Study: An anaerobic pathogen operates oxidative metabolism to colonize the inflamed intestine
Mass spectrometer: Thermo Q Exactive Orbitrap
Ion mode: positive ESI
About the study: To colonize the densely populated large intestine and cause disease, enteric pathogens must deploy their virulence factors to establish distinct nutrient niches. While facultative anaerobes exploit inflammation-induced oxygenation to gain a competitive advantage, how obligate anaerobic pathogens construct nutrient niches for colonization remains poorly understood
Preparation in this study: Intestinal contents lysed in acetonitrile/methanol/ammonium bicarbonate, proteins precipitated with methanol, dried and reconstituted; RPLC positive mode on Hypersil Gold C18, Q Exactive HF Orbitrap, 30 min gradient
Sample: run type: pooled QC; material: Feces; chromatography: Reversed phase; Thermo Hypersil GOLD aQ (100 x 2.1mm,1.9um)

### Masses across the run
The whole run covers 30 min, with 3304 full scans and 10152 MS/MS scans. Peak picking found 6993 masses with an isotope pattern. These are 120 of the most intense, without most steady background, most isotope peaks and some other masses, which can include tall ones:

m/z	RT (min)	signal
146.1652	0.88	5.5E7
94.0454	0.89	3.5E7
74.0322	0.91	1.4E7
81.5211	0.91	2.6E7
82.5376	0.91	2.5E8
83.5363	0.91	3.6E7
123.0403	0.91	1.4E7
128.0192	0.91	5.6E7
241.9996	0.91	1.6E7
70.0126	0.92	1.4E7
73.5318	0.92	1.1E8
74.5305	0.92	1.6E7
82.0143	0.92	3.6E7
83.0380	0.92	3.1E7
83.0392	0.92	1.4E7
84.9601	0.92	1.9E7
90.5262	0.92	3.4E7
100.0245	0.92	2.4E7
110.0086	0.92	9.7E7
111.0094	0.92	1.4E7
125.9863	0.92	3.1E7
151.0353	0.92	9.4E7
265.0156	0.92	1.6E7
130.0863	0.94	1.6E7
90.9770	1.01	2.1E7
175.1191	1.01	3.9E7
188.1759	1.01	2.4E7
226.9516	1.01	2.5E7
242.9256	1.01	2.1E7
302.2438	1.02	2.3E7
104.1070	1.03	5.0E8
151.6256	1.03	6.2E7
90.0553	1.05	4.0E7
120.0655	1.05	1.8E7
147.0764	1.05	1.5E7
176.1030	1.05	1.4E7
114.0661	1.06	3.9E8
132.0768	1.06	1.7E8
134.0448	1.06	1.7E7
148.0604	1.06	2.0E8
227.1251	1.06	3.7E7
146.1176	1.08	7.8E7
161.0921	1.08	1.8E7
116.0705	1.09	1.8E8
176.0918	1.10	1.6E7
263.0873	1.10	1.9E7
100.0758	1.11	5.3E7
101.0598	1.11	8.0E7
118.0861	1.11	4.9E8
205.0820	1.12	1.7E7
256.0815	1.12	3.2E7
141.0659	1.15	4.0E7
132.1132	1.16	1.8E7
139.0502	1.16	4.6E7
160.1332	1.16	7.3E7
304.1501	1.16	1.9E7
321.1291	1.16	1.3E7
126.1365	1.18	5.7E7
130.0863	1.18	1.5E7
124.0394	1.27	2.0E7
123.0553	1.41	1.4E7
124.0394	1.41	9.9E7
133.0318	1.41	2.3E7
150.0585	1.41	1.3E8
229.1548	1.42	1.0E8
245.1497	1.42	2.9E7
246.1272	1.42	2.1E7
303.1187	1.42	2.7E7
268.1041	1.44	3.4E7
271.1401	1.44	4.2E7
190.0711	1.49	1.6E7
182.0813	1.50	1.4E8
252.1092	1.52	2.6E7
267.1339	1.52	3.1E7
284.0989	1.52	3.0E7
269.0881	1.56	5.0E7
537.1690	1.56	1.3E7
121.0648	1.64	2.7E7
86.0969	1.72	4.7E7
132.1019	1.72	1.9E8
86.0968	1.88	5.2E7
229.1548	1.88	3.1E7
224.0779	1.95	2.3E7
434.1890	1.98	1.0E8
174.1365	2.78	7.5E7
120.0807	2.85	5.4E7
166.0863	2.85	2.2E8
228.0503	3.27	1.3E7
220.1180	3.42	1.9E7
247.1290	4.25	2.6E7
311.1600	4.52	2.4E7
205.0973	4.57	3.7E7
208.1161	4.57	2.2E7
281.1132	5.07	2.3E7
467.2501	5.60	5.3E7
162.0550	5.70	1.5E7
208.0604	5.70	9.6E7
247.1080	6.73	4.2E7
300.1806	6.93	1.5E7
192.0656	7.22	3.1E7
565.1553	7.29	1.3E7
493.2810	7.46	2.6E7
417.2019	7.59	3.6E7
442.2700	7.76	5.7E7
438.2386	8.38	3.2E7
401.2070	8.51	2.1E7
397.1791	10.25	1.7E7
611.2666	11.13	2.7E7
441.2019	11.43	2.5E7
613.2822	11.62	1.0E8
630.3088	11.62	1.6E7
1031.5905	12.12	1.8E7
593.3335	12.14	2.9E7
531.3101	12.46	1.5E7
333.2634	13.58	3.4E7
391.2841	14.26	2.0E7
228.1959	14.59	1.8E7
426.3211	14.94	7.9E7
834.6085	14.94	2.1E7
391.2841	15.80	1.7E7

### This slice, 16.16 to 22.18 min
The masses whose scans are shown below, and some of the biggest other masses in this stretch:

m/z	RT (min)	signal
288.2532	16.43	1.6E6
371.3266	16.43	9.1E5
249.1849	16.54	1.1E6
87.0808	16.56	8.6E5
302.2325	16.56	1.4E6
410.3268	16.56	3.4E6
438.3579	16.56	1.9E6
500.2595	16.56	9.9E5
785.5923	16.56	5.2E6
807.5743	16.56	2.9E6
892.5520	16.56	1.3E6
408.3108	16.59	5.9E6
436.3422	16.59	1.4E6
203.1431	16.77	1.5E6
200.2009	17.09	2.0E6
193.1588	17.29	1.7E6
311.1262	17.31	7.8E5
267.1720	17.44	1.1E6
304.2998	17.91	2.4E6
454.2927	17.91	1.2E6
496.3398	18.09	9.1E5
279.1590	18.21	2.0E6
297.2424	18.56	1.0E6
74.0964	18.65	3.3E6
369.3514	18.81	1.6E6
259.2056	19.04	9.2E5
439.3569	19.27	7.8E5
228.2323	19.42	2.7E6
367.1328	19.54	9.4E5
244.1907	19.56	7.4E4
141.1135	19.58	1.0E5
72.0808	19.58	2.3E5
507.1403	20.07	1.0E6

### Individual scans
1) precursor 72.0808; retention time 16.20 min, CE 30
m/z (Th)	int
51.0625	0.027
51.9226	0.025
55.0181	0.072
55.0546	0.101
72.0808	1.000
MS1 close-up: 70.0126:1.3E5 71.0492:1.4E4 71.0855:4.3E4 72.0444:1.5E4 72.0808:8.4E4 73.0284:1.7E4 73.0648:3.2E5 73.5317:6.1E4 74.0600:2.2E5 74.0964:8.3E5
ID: The ion is C4H10N+.

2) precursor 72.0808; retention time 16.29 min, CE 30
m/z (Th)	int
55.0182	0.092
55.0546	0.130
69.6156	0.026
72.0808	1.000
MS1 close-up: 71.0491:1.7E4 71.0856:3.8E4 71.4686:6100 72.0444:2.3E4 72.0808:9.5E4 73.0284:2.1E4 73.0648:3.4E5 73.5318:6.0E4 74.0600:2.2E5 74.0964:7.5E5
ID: The ion is C4H10N+. This scan alone may not settle the call.
Assigned peaks: m/z 72.0808 C4H10N+ precursor | m/z 55.0546 C4H7+ (loss of NH3)

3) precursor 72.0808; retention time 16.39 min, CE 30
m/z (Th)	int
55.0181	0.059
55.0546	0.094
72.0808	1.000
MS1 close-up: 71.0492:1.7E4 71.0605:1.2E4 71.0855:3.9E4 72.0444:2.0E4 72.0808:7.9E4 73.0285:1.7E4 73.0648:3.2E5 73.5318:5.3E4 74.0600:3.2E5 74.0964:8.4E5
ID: The ion is C4H10N+.
Assigned peaks: m/z 72.0808 C4H10N+ precursor | m/z 55.0546 C4H7+ (loss of NH3)

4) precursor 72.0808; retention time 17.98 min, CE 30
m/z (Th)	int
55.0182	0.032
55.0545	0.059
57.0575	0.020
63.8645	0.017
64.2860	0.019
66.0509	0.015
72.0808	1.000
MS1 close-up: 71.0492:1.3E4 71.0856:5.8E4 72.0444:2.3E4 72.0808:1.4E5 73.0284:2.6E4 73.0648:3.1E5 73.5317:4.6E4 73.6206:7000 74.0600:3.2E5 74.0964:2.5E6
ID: The ion is C4H10N+. May be an in-source fragment.

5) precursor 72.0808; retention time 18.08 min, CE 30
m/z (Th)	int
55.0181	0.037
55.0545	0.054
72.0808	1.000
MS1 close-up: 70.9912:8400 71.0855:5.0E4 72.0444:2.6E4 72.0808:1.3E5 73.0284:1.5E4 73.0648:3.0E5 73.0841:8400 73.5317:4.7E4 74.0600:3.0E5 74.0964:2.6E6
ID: The ion is C4H10N+. This scan alone may not settle the call.
Assigned peaks: m/z 72.0808 C4H10N+ precursor | m/z 55.0545 C4H7+ (loss of NH3)

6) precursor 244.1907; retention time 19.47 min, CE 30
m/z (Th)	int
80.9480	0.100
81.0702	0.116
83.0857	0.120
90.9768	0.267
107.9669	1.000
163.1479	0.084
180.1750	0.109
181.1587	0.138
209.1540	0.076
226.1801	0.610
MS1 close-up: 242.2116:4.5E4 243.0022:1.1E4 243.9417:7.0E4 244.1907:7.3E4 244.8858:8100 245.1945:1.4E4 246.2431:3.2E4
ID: Likely formula C13H25NO3 ([M+H]+, ion C13H26NO3+). Much of the strong signal is not assigned to this ion.

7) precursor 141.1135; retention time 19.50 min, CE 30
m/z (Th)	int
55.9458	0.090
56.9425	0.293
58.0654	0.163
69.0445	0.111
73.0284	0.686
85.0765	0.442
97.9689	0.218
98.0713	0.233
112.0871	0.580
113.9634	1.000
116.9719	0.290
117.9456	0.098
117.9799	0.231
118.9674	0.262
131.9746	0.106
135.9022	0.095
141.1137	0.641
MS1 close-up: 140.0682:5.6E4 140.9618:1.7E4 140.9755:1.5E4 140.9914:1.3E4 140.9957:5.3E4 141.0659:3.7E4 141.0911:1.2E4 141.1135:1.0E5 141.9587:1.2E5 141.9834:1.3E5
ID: The ion is C6H13N4+. Much of the strong signal is not assigned to this ion. The spectrum may be mixed.

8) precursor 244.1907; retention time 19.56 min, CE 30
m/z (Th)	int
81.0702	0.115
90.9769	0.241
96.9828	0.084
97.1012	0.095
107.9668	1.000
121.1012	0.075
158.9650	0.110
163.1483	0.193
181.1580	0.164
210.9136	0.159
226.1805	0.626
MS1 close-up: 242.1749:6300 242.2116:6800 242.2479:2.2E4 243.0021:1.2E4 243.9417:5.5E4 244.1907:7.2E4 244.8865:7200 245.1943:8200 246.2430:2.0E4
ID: Likely formula C13H25NO3 ([M+H]+, ion C13H26NO3+). Much of the strong signal is not assigned to this ion.

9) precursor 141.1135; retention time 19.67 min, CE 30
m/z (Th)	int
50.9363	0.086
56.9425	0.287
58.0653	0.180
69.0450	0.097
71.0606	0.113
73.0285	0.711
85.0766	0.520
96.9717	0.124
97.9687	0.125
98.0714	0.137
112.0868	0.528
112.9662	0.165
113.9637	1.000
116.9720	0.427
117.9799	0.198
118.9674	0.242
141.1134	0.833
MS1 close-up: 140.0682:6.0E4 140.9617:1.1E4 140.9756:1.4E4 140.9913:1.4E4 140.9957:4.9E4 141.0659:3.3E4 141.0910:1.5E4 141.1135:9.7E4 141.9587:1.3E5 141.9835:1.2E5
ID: The ion is C6H13N4+. Much of the strong signal is not assigned to this ion. The spectrum may be mixed.

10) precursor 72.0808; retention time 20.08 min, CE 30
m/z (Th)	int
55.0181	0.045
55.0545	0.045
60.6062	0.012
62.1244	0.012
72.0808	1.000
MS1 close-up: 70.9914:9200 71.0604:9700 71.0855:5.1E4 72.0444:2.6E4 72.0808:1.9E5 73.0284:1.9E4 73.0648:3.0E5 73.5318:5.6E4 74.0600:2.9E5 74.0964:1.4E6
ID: The ion is C4H10N+. This scan alone may not settle the call.

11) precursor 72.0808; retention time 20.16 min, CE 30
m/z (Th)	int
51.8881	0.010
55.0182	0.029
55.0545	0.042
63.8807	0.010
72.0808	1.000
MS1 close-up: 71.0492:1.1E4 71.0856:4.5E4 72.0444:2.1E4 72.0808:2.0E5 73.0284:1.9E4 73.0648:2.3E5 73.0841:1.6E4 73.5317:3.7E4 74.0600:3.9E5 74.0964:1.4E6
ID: The ion is C4H10N+. This scan alone may not settle the call.

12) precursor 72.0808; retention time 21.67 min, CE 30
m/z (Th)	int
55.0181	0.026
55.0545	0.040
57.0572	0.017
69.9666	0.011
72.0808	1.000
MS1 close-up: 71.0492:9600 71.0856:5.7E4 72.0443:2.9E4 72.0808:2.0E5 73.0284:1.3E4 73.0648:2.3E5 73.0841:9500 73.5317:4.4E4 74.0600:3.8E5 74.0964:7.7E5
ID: Likely formula C4H9N ([M+H]+, ion C4H10N+).
Assigned peaks: m/z 72.0808 C4H10N+ precursor | m/z 55.0545 C4H7+ (loss of NH3)
Possible structures for C4H9N [M+H]+ (probability): Pyrrolidine, C1CCNC1 19% | butan-2-imine, CCC(C)=N 4% | none of these 77%

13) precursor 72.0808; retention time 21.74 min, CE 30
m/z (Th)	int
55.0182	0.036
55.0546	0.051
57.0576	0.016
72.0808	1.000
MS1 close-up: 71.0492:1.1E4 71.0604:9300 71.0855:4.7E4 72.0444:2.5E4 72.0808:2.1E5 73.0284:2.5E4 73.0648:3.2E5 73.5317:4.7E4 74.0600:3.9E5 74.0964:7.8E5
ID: The ion is C4H10N+.

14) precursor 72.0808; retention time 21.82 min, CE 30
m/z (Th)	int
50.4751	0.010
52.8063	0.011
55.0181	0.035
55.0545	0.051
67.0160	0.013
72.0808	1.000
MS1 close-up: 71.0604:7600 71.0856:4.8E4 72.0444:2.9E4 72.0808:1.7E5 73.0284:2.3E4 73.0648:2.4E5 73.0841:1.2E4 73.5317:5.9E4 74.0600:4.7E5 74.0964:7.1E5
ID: The ion is C4H10N+.

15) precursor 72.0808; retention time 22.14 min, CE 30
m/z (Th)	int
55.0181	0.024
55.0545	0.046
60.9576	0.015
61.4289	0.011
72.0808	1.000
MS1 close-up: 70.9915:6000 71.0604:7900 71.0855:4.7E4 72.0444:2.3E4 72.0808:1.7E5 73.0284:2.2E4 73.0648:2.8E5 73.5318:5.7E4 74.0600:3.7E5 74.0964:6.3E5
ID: The ion is C4H10N+.

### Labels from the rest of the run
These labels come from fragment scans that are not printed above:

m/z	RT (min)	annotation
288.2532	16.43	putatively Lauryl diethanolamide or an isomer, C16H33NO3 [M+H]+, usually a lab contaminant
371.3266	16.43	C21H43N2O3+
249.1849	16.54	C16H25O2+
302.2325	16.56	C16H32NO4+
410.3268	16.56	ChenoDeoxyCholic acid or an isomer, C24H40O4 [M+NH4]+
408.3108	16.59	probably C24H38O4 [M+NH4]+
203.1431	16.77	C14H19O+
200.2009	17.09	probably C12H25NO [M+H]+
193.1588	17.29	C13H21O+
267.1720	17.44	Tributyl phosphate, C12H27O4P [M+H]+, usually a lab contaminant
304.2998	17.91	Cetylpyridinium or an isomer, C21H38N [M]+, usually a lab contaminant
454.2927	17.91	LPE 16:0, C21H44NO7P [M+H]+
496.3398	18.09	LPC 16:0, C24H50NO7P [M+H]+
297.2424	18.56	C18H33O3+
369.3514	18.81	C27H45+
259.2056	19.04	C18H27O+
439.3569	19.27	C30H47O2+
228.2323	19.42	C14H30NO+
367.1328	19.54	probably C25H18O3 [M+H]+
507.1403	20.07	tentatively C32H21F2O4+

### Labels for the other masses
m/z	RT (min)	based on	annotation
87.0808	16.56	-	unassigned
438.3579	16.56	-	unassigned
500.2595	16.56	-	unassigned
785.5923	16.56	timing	probably [2M+H]+ of the molecule that gives 410.3268 (ChenoDeoxyCholic acid or an isomer)
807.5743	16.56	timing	probably [2M+Na]+ of the molecule that gives 410.3268 (ChenoDeoxyCholic acid or an isomer)
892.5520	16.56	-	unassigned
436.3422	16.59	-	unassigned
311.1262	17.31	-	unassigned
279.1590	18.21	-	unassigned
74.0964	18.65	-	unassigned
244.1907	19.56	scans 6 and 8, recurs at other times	probably C13H25NO3 [M+H]+ (the spectrum may be mixed) (perhaps background, or a peak's tail)
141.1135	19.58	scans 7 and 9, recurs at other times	probably C6H13N4+ (the spectrum may be mixed) (perhaps background, or a peak's tail)
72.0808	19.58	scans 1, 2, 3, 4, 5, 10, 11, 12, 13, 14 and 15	probably C4H9N [M+H]+

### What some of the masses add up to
- At 16.56 min, 3 masses probably come from one molecule, ChenoDeoxyCholic acid or an isomer (C24H40O4): 410.3268 [M+NH4]+, 785.5923 [2M+H]+ and 807.5743 [2M+Na]+.